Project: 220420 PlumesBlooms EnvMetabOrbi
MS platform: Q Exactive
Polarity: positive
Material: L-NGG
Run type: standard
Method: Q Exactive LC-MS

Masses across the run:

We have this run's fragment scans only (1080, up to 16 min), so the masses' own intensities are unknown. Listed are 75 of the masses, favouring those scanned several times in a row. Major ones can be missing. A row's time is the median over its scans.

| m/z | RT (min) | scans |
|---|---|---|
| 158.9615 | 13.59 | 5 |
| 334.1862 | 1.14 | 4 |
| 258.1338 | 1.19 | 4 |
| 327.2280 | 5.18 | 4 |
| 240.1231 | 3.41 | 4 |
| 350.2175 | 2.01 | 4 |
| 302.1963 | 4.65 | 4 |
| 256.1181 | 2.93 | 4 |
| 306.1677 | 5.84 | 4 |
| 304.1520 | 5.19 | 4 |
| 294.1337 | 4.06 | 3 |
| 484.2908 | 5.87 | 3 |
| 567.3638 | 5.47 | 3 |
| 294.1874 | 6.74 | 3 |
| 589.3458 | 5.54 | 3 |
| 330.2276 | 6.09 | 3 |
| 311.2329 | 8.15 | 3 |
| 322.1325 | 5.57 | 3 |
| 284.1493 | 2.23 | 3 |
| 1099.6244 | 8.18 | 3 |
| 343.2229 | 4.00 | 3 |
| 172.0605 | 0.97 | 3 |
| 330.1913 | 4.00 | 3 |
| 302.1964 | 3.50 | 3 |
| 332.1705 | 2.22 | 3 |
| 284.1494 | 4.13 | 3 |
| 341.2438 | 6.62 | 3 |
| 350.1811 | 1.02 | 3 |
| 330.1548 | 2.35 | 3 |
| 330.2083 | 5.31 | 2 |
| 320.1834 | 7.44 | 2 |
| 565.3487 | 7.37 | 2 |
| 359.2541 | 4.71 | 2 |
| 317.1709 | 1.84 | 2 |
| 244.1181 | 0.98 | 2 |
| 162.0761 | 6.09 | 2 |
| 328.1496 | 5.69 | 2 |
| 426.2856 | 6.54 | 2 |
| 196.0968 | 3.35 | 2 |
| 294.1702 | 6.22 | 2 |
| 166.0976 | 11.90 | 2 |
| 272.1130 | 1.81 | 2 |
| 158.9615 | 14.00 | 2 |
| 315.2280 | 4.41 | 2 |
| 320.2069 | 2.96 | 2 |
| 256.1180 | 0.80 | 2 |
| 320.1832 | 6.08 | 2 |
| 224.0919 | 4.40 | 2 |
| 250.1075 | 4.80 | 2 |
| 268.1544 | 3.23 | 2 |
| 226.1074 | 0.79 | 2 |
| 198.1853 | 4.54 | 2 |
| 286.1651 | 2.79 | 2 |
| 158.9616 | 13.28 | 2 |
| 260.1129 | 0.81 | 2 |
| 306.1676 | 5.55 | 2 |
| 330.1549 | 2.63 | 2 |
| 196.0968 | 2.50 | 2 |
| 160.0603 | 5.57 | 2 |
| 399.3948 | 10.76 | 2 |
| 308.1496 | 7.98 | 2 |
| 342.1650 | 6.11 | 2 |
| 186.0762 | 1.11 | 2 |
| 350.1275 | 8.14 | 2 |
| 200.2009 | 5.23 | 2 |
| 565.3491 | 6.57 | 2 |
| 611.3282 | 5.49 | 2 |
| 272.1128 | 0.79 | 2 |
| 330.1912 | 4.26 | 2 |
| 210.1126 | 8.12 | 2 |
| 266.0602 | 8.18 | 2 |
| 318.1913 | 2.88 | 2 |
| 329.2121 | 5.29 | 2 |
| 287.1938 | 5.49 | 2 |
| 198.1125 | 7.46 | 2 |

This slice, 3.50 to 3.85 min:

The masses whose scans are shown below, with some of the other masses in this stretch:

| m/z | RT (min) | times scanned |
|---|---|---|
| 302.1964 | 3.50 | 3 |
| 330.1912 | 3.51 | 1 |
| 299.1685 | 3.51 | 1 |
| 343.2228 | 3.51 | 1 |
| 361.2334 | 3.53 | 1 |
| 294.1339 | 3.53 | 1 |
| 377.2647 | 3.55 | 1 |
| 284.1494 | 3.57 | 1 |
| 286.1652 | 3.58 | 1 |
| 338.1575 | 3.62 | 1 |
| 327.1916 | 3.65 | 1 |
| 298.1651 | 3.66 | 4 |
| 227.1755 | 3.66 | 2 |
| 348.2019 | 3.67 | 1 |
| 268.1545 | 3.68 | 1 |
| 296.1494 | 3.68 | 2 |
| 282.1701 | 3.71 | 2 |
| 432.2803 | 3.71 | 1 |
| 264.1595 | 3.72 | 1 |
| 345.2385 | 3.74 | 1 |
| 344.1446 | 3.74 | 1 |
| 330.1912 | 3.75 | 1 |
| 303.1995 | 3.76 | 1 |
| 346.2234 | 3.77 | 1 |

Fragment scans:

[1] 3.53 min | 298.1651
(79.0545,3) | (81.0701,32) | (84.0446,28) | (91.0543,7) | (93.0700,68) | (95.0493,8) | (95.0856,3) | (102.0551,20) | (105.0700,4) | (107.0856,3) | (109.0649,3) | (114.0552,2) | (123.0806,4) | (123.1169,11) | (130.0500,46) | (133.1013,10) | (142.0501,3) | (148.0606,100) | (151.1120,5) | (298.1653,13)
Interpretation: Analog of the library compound (CC(=CCNC(CCC(=O)O)C(=O)O)CCC=C(C)C(=O)O); mass difference -15.9949, -O. That gives C15H23NO5 ([M+H]+). Suggests one oxygen fewer (a deoxy form). Treat the relationship as a lead only.
Peaks:
  79.0545 C6H7+
  81.0701 C6H9+
  84.0446 C4H6NO+
  91.0543 C7H7+
  93.0700 C7H9+
  95.0493 C6H7O+
  95.0856 C7H11+
  102.0551 C4H8NO2+
  105.0700 C8H9+
  107.0856 C8H11+
  109.0649 C7H9O+
  114.0552 C5H8NO2+
  123.0806 C8H11O+
  123.1169 C9H15+
  133.1013 C10H13+
  148.0606 C5H10NO4+
  151.1120 C10H15O+
  298.1653 C15H24NO5+ (precursor)

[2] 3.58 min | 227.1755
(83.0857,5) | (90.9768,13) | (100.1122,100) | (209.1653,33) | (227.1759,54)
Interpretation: Composition C12H23N2O2+; not identified further. (p = 1.00).
Peaks:
  83.0857 C6H11+
  100.1122 C6H14N+
  209.1653 C12H21N2O+ loss of H2O
  227.1759 C12H23N2O2+ (precursor)

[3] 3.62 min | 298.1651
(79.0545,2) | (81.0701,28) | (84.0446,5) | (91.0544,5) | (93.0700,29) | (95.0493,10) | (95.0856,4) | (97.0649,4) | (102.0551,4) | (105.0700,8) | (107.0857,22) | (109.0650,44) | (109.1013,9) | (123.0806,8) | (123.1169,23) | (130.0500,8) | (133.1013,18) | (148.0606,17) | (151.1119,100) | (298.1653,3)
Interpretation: Likely formula C15H23NO5 ([M+H]+, ion C15H24NO5+). (p = 0.86).
Peaks:
  81.0701 C6H9+
  84.0446 C4H6NO+
  91.0544 C7H7+
  93.0700 C7H9+
  95.0493 C6H7O+
  97.0649 C6H9O+
  105.0700 C8H9+
  107.0857 C8H11+
  109.0650 C7H9O+
  109.1013 C8H13+
  123.0806 C8H11O+
  123.1169 C9H15+
  133.1013 C10H13+
  148.0606 C5H10NO4+
  151.1119 C10H15O+
  298.1653 C15H24NO5+ (precursor)

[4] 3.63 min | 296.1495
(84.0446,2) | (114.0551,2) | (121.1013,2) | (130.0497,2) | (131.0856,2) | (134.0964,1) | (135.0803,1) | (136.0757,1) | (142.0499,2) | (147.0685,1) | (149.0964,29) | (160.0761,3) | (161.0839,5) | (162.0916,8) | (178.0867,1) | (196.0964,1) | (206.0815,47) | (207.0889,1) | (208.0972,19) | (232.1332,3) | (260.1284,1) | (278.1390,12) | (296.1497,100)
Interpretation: Composition C15H22NO5+; not identified further. (p = 0.99).
Peaks:
  84.0446 C4H6NO+
  121.1013 C9H13+
  149.0964 C10H13O+
  160.0761 C10H10NO+
  162.0916 C10H12NO+
  206.0815 C11H12NO3+ loss of C4H10O2
  208.0972 C11H14NO3+ loss of C4H8O2
  232.1332 C14H18NO2+ loss of CH2O2 + H2O
  278.1390 C15H20NO4+ loss of H2O
  296.1497 C15H22NO5+ (precursor)

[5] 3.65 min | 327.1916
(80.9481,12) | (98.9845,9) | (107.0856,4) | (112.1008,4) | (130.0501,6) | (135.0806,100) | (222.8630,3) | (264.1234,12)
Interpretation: Small ions: 135.0806 C9H11O+. Candidate ion formulas, none certain: C16H27N2O5+, score 0.47. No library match.

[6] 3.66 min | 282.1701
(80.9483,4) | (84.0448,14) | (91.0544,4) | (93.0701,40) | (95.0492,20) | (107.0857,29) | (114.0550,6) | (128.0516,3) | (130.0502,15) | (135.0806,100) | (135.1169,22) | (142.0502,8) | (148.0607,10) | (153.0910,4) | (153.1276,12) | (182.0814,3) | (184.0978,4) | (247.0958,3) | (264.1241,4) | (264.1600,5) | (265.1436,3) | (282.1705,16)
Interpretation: Composition C15H24NO4+; not identified further. (p = 1.00).
Peaks:
  84.0448 C4H6NO+
  91.0544 C7H7+
  93.0701 C7H9+
  95.0492 C6H7O+
  107.0857 C8H11+
  114.0550 C5H8NO2+
  135.0806 C9H11O+
  135.1169 C10H15+
  148.0607 C5H10NO4+
  153.0910 C9H13O2+
  153.1276 C10H17O+
  184.0978 C9H14NO3+ loss of C6H10O
  264.1600 C15H22NO3+ loss of H2O
  282.1705 C15H24NO4+ (precursor)

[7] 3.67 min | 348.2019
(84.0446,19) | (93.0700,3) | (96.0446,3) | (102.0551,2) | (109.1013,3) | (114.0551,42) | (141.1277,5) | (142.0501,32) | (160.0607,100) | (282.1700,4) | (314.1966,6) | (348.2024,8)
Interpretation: Likely formula C16H29NO7 ([M+H]+, ion C16H30NO7+). (p = 0.91).
Peaks:
  84.0446 C4H6NO+
  114.0551 C5H8NO2+
  141.1277 C9H17O+
  160.0607 C6H10NO4+
  348.2024 C16H30NO7+ (precursor)

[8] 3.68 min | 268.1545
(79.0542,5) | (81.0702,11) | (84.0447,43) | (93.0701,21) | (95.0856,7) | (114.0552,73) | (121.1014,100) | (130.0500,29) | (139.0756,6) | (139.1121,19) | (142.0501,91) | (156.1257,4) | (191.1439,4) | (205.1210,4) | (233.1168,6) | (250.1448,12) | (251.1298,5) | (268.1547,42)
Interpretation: Composition C14H22NO4+; not identified further. (p = 1.00). Likely class: Carboxylic acids and derivatives.
Peaks:
  79.0542 C6H7+
  81.0702 C6H9+
  84.0447 C4H6NO+
  93.0701 C7H9+
  95.0856 C7H11+
  114.0552 C5H8NO2+
  121.1014 C9H13+
  139.0756 C8H11O2+
  139.1121 C9H15O+
  191.1439 C13H19O+ loss of CH3NO3
  233.1168 C14H17O3+ loss of H2O + NH3
  250.1448 C14H20NO3+ loss of H2O
  268.1547 C14H22NO4+ (precursor)

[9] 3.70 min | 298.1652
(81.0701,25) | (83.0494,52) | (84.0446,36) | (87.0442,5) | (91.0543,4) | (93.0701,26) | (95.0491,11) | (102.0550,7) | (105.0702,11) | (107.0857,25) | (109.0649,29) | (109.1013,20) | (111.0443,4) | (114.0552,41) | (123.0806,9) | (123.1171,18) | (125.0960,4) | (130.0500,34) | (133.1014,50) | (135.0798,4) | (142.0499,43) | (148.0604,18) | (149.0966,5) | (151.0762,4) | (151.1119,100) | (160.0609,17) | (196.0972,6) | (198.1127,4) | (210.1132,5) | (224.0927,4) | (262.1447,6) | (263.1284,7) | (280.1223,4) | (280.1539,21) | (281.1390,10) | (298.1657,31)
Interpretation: Composition C15H24NO5+; not identified further. (p = 1.00).
Peaks:
  81.0701 C6H9+
  83.0494 C5H7O+
  84.0446 C4H6NO+
  87.0442 C4H7O2+
  93.0701 C7H9+
  95.0491 C6H7O+
  102.0550 C4H8NO2+
  105.0702 C8H9+
  107.0857 C8H11+
  109.0649 C7H9O+
  109.1013 C8H13+
  111.0443 C6H7O2+
  114.0552 C5H8NO2+
  123.0806 C8H11O+
  123.1171 C9H15+
  133.1014 C10H13+
  135.0798 C9H11O+
  148.0604 C5H10NO4+
  149.0966 C10H13O+
  151.1119 C10H15O+
  160.0609 C6H10NO4+
  196.0972 C10H14NO3+
  198.1127 C10H16NO3+
  210.1132 C11H16NO3+ loss of C4H8O2
  224.0927 C11H14NO4+ loss of C4H10O
  262.1447 C15H20NO3+ loss of 2 H2O
  263.1284 C15H19O4+ loss of H2O + NH3
  280.1539 C15H22NO4+ loss of H2O
  281.1390 C15H21O5+ loss of NH3
  298.1657 C15H24NO5+ (precursor)

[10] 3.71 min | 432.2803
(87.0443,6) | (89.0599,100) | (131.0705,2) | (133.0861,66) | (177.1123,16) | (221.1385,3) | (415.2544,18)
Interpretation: Likely Nonaethylene glycol, OCCOCCOCCOCCOCCOCCOCCOCCOCCO (C18H38O10, [M+NH4]+). (p = 0.88). Likely class: Organooxygen compounds.
Chance of each structure for C18H38O10 [M+NH4]+:
  Nonaethylene glycol, OCCOCCOCCOCCOCCOCCOCCOCCOCCO, p=0.88
  something else, p=0.12
Peaks:
  87.0443 C4H7O2+
  89.0599 C4H9O2+
  133.0861 C6H13O3+
  177.1123 C8H17O4+
  415.2544 C18H39O10+ loss of NH3

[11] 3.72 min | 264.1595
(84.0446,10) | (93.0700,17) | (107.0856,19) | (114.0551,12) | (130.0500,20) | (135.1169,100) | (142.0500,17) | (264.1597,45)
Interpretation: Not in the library, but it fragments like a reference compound (CC1=C(CN2CCCC2C(=O)O)C(C)(C)CC=C1) offset by +13.9793 = +O -H2. Likely C15H21NO3, observed as [M+H]+. Suggests CH2 oxidized to a carbonyl. The formula is firmer than the structure.
Peaks:
  84.0446 C4H6NO+
  93.0700 C7H9+
  107.0856 C8H11+
  114.0551 C5H8NO2+
  135.1169 C10H15+
  264.1597 C15H22NO3+ (precursor)

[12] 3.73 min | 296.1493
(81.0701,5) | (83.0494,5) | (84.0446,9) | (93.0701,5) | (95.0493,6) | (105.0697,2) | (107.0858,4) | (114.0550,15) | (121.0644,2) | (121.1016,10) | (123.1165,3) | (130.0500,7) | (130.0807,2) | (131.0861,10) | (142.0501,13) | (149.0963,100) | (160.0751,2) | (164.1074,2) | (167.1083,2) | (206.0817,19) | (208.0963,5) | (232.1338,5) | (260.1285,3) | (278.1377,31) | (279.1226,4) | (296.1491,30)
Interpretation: Composition C15H22NO5+; not identified further. (p = 1.00).
Peaks:
  81.0701 C6H9+
  83.0494 C5H7O+
  84.0446 C4H6NO+
  93.0701 C7H9+
  95.0493 C6H7O+
  114.0550 C5H8NO2+
  121.1016 C9H13+
  131.0861 C10H11+
  149.0963 C10H13O+
  206.0817 C11H12NO3+ loss of C4H10O2
  208.0963 C11H14NO3+ loss of C4H8O2
  232.1338 C14H18NO2+ loss of CH2O2 + H2O
  279.1226 C15H19O5+ loss of NH3
  296.1491 C15H22NO5+ (precursor)

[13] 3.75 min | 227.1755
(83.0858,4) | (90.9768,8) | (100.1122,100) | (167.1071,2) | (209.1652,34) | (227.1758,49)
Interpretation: Composition C12H23N2O2+; not identified further. (p = 1.00).
Peaks:
  83.0858 C6H11+
  100.1122 C6H14N+
  209.1652 C12H21N2O+ loss of H2O
  227.1758 C12H23N2O2+ (precursor)

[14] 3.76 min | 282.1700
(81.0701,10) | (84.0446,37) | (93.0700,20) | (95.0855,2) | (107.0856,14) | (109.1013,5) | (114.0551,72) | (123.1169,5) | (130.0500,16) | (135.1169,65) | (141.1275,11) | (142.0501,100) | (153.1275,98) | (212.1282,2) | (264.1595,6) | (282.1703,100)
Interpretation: Composition C15H24NO4+; not identified further. (p = 1.00).
Peaks:
  81.0701 C6H9+
  84.0446 C4H6NO+
  93.0700 C7H9+
  107.0856 C8H11+
  109.1013 C8H13+
  114.0551 C5H8NO2+
  123.1169 C9H15+
  135.1169 C10H15+
  141.1275 C9H17O+
  153.1275 C10H17O+
  264.1595 C15H22NO3+ loss of H2O
  282.1703 C15H24NO4+ (precursor)

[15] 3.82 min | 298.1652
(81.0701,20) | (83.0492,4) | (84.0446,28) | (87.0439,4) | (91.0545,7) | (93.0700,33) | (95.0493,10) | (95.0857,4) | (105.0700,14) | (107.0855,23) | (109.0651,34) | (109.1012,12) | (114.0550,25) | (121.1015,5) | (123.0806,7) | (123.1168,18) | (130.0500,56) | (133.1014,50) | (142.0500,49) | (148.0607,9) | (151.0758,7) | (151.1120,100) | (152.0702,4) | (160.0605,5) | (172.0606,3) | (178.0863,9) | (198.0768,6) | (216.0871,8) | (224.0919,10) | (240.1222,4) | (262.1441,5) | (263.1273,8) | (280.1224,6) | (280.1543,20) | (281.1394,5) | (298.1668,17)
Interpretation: Composition C15H24NO5+; not identified further. (p = 1.00).
Peaks:
  81.0701 C6H9+
  84.0446 C4H6NO+
  87.0439 C4H7O2+
  91.0545 C7H7+
  93.0700 C7H9+
  95.0493 C6H7O+
  105.0700 C8H9+
  107.0855 C8H11+
  109.0651 C7H9O+
  109.1012 C8H13+
  114.0550 C5H8NO2+
  121.1015 C9H13+
  123.0806 C8H11O+
  123.1168 C9H15+
  133.1014 C10H13+
  148.0607 C5H10NO4+
  151.0758 C9H11O2+
  151.1120 C10H15O+
  152.0702 C8H10NO2+
  160.0605 C6H10NO4+
  178.0863 C10H12NO2+
  198.0768 C9H12NO4+
  216.0871 C9H14NO5+ loss of C6H10
  224.0919 C11H14NO4+ loss of C4H10O
  262.1441 C15H20NO3+ loss of 2 H2O
  263.1273 C15H19O4+ loss of H2O + NH3
  280.1543 C15H22NO4+ loss of H2O
  281.1394 C15H21O5+ loss of NH3
  298.1668 C15H24NO5+ (precursor)

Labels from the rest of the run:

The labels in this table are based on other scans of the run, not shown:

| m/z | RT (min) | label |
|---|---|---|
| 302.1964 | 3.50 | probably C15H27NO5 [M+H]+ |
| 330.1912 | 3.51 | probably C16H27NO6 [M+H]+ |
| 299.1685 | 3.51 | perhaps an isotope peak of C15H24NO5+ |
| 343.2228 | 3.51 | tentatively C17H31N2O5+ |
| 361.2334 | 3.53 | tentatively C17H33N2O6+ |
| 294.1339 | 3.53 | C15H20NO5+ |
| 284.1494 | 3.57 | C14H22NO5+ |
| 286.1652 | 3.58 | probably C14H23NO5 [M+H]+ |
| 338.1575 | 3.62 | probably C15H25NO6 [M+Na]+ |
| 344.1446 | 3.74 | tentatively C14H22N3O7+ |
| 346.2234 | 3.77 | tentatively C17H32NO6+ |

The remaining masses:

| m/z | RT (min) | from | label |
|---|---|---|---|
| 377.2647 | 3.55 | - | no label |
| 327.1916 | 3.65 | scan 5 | no label |
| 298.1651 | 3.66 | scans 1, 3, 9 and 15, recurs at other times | probably C15H23NO5 [M+H]+ (perhaps background, or a peak's tail) |
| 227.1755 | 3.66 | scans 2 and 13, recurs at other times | C12H23N2O2+ (perhaps background, or a peak's tail) |
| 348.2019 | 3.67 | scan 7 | probably C16H29NO7 [M+H]+ |
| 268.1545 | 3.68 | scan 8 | C14H22NO4+ |
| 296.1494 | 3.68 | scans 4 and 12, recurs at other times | C15H22NO5+ (perhaps background, or a peak's tail) |
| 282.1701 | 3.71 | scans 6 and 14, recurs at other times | C15H24NO4+ (perhaps background, or a peak's tail) |
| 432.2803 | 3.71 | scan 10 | likely Nonaethylene glycol, C18H38O10 [M+NH4]+, usually a lab contaminant |
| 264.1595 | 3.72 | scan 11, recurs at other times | probably C15H21NO3 [M+H]+ (perhaps background, or a peak's tail) |
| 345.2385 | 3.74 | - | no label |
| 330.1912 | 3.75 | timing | probably [M+H-H2O]+ of the molecule that gives 348.2019 (C16H29NO7) |
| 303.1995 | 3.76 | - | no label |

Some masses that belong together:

- At 3.67 min, 2 masses probably come from one molecule, C16H29NO7: 348.2019 [M+H]+ and 330.1912 [M+H-H2O]+.